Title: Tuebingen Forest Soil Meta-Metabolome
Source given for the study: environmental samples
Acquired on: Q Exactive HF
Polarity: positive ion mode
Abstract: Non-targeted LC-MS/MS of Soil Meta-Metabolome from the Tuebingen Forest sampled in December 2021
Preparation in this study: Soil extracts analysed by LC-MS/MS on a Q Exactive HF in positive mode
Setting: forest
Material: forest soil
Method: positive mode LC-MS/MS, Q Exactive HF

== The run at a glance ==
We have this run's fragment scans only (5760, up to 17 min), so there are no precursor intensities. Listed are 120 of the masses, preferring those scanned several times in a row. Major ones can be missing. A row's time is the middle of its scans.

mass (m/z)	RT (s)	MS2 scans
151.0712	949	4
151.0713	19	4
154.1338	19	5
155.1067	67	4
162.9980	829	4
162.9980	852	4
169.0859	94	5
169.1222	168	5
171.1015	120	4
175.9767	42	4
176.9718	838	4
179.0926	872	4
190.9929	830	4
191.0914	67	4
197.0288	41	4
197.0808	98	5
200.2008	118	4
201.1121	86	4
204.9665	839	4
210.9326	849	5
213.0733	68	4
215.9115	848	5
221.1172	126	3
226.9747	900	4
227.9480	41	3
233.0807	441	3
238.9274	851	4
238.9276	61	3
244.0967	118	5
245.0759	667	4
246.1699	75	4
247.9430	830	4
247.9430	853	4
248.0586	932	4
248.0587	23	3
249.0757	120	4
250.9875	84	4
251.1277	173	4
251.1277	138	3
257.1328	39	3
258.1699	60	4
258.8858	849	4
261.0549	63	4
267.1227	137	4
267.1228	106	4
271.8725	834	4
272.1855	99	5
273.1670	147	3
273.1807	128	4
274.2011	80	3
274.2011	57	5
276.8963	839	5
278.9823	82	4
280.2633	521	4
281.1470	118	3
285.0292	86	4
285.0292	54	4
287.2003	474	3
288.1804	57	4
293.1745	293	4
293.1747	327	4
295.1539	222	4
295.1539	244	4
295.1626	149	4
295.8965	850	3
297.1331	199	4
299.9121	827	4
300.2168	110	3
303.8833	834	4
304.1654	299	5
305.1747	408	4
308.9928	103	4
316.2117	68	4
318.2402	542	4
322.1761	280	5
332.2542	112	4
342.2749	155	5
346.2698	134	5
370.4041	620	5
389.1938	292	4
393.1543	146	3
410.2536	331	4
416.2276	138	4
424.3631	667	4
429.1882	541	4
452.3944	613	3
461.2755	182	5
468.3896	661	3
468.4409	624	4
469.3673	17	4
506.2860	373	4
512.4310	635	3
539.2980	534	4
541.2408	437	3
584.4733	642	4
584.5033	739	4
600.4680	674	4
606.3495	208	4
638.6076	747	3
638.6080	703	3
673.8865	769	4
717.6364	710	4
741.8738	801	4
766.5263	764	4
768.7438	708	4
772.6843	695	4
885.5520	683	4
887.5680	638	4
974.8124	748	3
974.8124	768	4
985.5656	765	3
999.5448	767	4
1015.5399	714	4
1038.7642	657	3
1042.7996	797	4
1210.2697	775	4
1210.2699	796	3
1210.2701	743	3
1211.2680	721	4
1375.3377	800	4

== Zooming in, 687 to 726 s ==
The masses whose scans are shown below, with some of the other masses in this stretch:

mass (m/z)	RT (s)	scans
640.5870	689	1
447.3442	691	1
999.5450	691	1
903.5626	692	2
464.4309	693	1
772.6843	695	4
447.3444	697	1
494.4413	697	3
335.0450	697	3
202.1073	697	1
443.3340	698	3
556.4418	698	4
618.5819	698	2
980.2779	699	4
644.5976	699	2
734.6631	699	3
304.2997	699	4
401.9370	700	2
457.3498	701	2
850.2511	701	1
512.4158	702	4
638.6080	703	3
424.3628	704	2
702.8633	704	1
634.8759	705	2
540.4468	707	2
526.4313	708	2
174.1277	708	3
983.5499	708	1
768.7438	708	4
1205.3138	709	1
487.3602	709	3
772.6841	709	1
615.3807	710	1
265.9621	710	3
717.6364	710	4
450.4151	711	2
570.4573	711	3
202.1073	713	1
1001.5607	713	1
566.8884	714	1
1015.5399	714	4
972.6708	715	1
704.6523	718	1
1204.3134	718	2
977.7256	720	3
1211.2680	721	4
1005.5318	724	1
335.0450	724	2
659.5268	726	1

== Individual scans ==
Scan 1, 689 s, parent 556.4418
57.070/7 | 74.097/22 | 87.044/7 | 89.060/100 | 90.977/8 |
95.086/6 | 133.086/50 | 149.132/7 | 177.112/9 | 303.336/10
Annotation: Ion formula probably C28H62NO9+. Estimated probability 0.85.
Fragment ions:
  57.070 = C4H9+
  87.044 = C4H7O2+
  89.060 = C4H9O2+
  95.086 = C7H11+
  149.132 = C11H17+
  177.112 = C8H17O4+

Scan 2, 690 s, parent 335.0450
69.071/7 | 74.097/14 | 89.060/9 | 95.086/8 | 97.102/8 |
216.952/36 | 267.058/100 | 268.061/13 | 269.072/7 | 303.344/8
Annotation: Low-mass fragments fit 97.102 C7H13+, 95.086 C7H11+, 89.060 C4H9O2+, 74.097 C4H12N+.

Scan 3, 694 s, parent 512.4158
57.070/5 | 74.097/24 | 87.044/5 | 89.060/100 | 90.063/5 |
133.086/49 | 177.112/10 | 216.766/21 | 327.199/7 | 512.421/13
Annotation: Composition C26H58NO8+; not identified further. Estimated probability 0.95. Class: Organooxygen compounds.
Fragment ions:
  57.070 = C4H9+
  87.044 = C4H7O2+
  89.060 = C4H9O2+
  177.112 = C8H17O4+
  512.421 = precursor

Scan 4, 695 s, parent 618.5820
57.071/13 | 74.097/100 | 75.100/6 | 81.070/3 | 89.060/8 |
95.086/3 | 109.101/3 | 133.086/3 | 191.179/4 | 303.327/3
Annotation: Ion formula probably C40H76NO3+. Estimated probability 0.56.
Fragment ions:
  57.071 = C4H9+
  191.179 = C14H23+

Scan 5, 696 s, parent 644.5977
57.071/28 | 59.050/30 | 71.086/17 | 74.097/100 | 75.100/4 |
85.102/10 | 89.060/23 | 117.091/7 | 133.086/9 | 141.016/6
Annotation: Composition C42H78NO3+; not identified further. Estimated probability 0.99.
Fragment ions:
  57.071 = C4H9+
  59.050 = C3H7O+
  71.086 = C5H11+
  85.102 = C6H13+
  117.091 = C6H13O2+

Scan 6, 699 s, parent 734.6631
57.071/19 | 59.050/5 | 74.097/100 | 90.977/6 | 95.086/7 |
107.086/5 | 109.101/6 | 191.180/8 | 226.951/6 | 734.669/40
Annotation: A weak lead: Cer 44:0;O4, C44H89NO5, [M+Na]+. Another ion of the same compound would help confirm this. Estimated probability 0.65.
Fragment ions:
  57.071 = C4H9+
  59.050 = C3H7O+
  74.097 = C4H12N+
  95.086 = C7H11+
  107.086 = C8H11+
  109.101 = C8H13+
  191.180 = C14H23+
  734.669 = precursor

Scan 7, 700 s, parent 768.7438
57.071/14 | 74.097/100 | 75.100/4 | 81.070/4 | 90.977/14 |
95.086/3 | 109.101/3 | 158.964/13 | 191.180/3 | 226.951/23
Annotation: Low-mass fragments fit 74.097 C4H12N+, 57.071 C4H9+.

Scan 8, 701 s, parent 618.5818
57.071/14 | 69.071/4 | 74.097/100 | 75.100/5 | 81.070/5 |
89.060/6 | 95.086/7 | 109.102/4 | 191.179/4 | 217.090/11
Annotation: Ion formula probably C40H76NO3+. Estimated probability 0.56.
Fragment ions:
  57.071 = C4H9+
  81.070 = C6H9+
  95.086 = C7H11+
  191.179 = C14H23+

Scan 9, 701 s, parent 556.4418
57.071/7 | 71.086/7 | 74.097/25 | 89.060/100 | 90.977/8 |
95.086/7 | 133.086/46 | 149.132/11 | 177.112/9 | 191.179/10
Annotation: Ion formula probably C28H62NO9+. Estimated probability 0.85.
Fragment ions:
  57.071 = C4H9+
  71.086 = C5H11+
  89.060 = C4H9O2+
  95.086 = C7H11+
  149.132 = C11H17+
  177.112 = C8H17O4+
  191.179 = C14H23+

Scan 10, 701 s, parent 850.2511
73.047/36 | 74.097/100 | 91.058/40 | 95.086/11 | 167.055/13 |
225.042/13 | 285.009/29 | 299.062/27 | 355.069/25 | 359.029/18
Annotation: Likely siloxane background ion. Estimated probability 0.95.

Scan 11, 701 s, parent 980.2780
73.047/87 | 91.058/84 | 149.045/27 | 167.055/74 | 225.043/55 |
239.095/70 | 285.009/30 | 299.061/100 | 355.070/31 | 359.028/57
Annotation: Likely siloxane background ion. Estimated probability 0.95.

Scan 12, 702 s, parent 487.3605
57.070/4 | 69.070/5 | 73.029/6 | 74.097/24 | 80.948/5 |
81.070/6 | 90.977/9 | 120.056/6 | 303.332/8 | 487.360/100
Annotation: Composition C25H52NaO7+; not identified further. Another ion of the same compound would help confirm this.

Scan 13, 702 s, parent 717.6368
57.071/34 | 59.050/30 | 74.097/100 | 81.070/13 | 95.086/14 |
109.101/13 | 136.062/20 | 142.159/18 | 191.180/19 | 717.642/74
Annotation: Composition C44H86NaO5+; not identified further. Another ion of the same compound would help confirm this. Estimated probability 0.97.
Fragment ions:
  57.071 = C4H9+
  59.050 = C3H7O+
  81.070 = C6H9+
  95.086 = C7H11+
  109.101 = C8H13+
  191.180 = C14H23+
  717.642 = precursor

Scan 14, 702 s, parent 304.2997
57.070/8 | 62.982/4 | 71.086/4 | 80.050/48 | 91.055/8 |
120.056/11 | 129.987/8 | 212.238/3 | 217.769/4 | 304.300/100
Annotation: Likely Cetylpyridinium, CCCCCCCCCCCCCCCC[n+]1ccccc1 or a close isomer (C21H38N, [M]+). Estimated probability 0.90. Class: Pyridines and derivatives.
Fragment ions:
  57.070 = C4H9+
  71.086 = C5H11+
  80.050 = C5H6N+
  91.055 = C7H7+
  212.238 = C14H30N+
  304.300 = precursor

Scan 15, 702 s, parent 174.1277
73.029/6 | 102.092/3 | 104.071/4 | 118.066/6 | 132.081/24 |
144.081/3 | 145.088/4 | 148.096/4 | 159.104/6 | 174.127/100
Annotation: Ion C12H16N+, likely [M+H]+ of C12H15N; structure open. A better scan would help confirm this. Estimated probability 0.88.
Chance of each structure for C12H15N [M+H]+:
  2,2,4-Trimethyl-1,2-dihydroquinoline, CC1=CC(C)(C)Nc2ccccc21: 0.39
  2,3,3a,4,5,6-hexahydro-1H-benzo[de]quinoline, c1cc2c3c(c1)NCCC3CCC2: 0.03
  something else: 0.58
Fragment ions:
  118.066 = C8H8N+
  132.081 = C9H10N+
  144.081 = C10H10N+
  159.104 = C11H13N+•
  174.127 = precursor

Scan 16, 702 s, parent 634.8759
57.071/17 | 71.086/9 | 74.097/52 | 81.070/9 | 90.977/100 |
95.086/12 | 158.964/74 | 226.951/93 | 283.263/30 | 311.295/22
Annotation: Likely salt cluster ion. A better scan would help confirm this. Estimated probability 0.78.

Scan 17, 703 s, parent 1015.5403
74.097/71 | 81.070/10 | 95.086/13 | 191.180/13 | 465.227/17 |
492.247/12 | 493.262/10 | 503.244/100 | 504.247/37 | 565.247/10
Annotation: Low-mass fragments fit 95.086 C7H11+, 81.070 C6H9+, 74.097 C4H12N+.

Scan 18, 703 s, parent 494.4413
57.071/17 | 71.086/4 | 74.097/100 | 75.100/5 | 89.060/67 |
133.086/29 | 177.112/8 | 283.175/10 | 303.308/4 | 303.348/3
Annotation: Ion formula probably C27H60NO6+. Estimated probability 0.81.
Fragment ions:
  57.071 = C4H9+

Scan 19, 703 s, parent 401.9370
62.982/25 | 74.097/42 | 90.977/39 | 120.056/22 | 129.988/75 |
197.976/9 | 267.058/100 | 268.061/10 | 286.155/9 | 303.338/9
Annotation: Likely inorganic or metal-containing ion. A better scan would help confirm this. Estimated probability 0.78.

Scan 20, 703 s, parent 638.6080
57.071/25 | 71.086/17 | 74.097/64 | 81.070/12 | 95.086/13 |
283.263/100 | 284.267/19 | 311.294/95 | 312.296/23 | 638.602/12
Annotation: Ion formula probably C40H80NO4+.

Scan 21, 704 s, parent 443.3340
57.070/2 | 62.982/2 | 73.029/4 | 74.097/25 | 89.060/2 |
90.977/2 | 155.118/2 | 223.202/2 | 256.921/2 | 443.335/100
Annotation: Composition C23H48NaO6+; not identified further. Another ion of the same compound would help confirm this.

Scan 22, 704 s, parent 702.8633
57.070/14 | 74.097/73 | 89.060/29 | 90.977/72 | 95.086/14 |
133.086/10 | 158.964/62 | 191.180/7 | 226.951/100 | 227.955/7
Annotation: Low-mass fragments fit 95.086 C7H11+, 89.060 C4H9O2+, 74.097 C4H12N+, 57.070 C4H9+. Commonly read as 89.060 (polyethylene glycol unit), though other structures fit.

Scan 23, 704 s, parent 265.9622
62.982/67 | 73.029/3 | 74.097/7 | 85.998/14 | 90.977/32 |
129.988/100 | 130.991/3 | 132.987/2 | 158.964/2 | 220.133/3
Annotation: Likely inorganic or metal-containing ion. Estimated probability 0.80.

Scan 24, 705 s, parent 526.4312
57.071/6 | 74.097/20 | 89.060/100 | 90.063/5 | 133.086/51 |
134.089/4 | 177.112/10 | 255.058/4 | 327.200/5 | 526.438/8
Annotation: Ion formula probably C27H60NO8+. Estimated probability 0.62. Class: Organooxygen compounds.
Fragment ions:
  57.071 = C4H9+
  526.438 = precursor

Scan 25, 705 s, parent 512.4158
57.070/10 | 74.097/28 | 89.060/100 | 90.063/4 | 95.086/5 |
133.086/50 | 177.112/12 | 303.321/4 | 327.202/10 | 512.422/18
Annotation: Ion formula probably C26H58NO8+. Estimated probability 0.89. Class: Organooxygen compounds.
Fragment ions:
  57.070 = C4H9+
  89.060 = C4H9O2+
  95.086 = C7H11+
  177.112 = C8H17O4+
  327.202 = C14H31O8+
  512.422 = precursor

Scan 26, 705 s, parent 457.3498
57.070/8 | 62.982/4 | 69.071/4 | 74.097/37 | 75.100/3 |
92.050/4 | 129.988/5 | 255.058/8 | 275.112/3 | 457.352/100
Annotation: Ion formula probably C24H50NaO6+. Another ion of the same compound would help confirm this.

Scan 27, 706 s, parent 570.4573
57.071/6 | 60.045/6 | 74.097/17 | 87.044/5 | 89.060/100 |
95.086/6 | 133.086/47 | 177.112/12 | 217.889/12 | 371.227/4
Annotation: Ion formula probably C29H64NO9+. Estimated probability 0.83. Class: Organooxygen compounds.
Chance of each structure for C29H60O9 [M+NH4]+:
  CCCCCCCCCCCCCOCCOCCOCCOCCOCCOCCOCCOCCO: 0.19
  something else: 0.81
Fragment ions:
  57.071 = C4H9+
  87.044 = C4H7O2+
  89.060 = C4H9O2+
  95.086 = C7H11+
  177.112 = C8H17O4+

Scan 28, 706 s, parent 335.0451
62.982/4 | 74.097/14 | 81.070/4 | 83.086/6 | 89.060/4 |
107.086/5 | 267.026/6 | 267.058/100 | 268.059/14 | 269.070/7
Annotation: Low-mass fragments fit 83.086 C6H11+, 74.097 C4H12N+.

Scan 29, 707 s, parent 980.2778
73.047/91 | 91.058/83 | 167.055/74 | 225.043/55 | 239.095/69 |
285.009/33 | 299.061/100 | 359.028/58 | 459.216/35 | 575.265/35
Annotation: Likely siloxane background ion. Estimated probability 0.95.

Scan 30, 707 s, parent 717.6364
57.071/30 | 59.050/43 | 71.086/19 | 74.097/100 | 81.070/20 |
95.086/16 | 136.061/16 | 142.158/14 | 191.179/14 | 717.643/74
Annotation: Low-mass fragments fit 95.086 C7H11+, 81.070 C6H9+, 74.097 C4H12N+, 71.086 C5H11+, 57.071 C4H9+.

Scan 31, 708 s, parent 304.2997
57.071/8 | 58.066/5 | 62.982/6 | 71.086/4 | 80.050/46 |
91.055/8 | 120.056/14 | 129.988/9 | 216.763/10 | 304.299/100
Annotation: Tentatively Cetylpyridinium, CCCCCCCCCCCCCCCC[n+]1ccccc1 or a related isomer (C21H38N, [M]+). Estimated probability 0.62. Class: Pyridines and derivatives.
Fragment ions:
  57.071 = C4H9+
  58.066 = C3H8N+
  71.086 = C5H11+
  80.050 = C5H6N+
  91.055 = C7H7+
  304.299 = precursor

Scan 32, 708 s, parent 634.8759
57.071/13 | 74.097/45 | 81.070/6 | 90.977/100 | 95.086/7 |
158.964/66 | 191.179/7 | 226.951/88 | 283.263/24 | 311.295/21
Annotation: Likely salt cluster ion. A better scan would help confirm this. Estimated probability 0.78.

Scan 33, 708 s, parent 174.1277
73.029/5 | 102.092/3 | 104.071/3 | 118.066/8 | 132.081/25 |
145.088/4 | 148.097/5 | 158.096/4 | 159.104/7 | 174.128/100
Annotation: [M+H]+ of C12H15N, probably 2,2,4-Trimethyl-1,2-dihydroquinoline, CC1=CC(C)(C)Nc2ccccc21. Estimated probability 0.73. Class: Quinolines and derivatives.
Chance of each structure for C12H15N [M+H]+:
  2,2,4-Trimethyl-1,2-dihydroquinoline, CC1=CC(C)(C)Nc2ccccc21: 0.73
  something else: 0.27
Fragment ions:
  118.066 = C8H8N+
  132.081 = C9H10N+
  158.096 = C11H12N+
  159.104 = C11H13N+•
  174.128 = precursor

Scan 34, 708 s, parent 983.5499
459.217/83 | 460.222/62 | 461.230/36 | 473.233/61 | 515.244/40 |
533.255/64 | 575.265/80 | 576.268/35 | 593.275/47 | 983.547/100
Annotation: No annotation.

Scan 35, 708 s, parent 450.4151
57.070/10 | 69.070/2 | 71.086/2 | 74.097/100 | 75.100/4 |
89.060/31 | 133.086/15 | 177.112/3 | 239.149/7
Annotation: Ion formula probably C25H56NO5+. Estimated probability 0.66.
Fragment ions:
  57.070 = C4H9+

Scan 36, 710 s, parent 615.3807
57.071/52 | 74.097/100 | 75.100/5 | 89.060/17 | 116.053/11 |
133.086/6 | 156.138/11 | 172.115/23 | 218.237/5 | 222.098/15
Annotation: Low-mass fragments fit 156.138 C9H18NO+, 89.060 C4H9O2+, 74.097 C4H12N+, 57.071 C4H9+. Commonly read as 89.060 (polyethylene glycol unit), though other structures fit.

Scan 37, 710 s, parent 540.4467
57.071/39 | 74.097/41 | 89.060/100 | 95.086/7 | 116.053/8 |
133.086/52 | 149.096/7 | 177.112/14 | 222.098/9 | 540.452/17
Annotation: Composition C28H62NO8+; not identified further. Estimated probability 0.94. Class: Organooxygen compounds.
Fragment ions:
  57.071 = C4H9+
  95.086 = C7H11+
  222.098 = C8H16NO6+
  540.452 = precursor

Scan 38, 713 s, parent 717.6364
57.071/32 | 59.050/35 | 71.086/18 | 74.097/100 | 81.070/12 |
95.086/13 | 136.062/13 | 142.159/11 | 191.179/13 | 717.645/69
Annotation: Low-mass fragments fit 95.086 C7H11+, 81.070 C6H9+, 74.097 C4H12N+, 71.086 C5H11+, 59.050 C3H7O+, 57.071 C4H9+.

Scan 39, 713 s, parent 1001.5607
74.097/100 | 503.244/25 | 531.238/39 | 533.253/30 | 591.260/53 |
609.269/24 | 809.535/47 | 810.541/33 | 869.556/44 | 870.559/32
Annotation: Low-mass fragments fit 74.097 C4H12N+.

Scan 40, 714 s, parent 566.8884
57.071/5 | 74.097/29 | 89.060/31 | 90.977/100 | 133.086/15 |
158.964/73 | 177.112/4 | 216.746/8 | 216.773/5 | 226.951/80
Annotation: Likely salt cluster ion. Estimated probability 0.80.

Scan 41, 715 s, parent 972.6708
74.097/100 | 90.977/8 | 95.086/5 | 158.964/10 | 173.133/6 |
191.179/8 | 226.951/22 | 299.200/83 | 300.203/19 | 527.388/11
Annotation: Low-mass fragments fit 173.133 C13H17+, 95.086 C7H11+, 74.097 C4H12N+.

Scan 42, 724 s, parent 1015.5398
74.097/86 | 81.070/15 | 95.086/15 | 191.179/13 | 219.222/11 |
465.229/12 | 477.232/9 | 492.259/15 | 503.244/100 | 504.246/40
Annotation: Low-mass fragments fit 95.086 C7H11+, 81.070 C6H9+, 74.097 C4H12N+.

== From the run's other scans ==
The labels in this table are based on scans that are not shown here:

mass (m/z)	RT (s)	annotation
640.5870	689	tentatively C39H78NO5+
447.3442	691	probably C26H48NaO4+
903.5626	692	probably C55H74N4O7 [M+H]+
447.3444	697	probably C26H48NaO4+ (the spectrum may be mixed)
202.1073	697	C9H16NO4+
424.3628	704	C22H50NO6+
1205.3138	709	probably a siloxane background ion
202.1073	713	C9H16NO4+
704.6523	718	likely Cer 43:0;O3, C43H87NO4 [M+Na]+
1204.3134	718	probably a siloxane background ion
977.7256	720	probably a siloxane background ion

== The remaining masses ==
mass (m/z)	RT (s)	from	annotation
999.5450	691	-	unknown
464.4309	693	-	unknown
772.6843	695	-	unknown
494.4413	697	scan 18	tentatively C27H60NO6+
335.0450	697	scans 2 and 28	unknown
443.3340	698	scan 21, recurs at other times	probably C23H48NaO6+ (perhaps background, or a peak's tail)
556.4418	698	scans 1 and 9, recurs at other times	tentatively C28H62NO9+ (perhaps background, or a peak's tail)
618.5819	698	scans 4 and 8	tentatively C40H76NO3+
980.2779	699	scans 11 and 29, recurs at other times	probably a siloxane background ion (perhaps background, or a peak's tail)
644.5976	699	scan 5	C42H78NO3+
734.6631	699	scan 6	tentatively Cer 44:0;O4, C44H89NO5 [M+Na]+
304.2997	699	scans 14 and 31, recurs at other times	likely Cetylpyridinium or an isomer, C21H38N [M]+, usually a lab contaminant (perhaps background, or a peak's tail)
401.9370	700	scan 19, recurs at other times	probably an inorganic or metal-containing ion (perhaps background, or a peak's tail)
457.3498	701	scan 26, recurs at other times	tentatively C24H50NaO6+ (perhaps background, or a peak's tail)
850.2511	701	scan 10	probably a siloxane background ion
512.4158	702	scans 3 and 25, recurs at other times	C26H58NO8+ (perhaps background, or a peak's tail)
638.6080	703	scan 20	tentatively C40H80NO4+
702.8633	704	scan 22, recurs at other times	unknown (perhaps background, or a peak's tail)
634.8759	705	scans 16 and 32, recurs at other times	probably a salt cluster ion (perhaps background, or a peak's tail)
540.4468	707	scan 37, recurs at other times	C28H62NO8+ (perhaps background, or a peak's tail)
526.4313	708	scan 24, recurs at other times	tentatively C27H60NO8+ (perhaps background, or a peak's tail)
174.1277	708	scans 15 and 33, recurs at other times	likely 2,2,4-Trimethyl-1,2-dihydroquinoline, C12H15N [M+H]+, usually a lab contaminant (perhaps background, or a peak's tail)
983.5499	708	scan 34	unknown
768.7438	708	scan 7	unknown
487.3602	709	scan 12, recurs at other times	probably C25H52NaO7+ (perhaps background, or a peak's tail)
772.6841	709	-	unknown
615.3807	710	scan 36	unknown
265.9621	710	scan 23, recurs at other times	probably an inorganic or metal-containing ion (perhaps background, or a peak's tail)
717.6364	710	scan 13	probably C44H86NaO5+
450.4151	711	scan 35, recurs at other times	tentatively C25H56NO5+ (perhaps background, or a peak's tail)
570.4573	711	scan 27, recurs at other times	tentatively C29H64NO9+ (perhaps background, or a peak's tail)
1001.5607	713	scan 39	unknown
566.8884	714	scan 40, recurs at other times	probably a salt cluster ion (perhaps background, or a peak's tail)
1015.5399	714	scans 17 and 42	unknown
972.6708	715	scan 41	unknown
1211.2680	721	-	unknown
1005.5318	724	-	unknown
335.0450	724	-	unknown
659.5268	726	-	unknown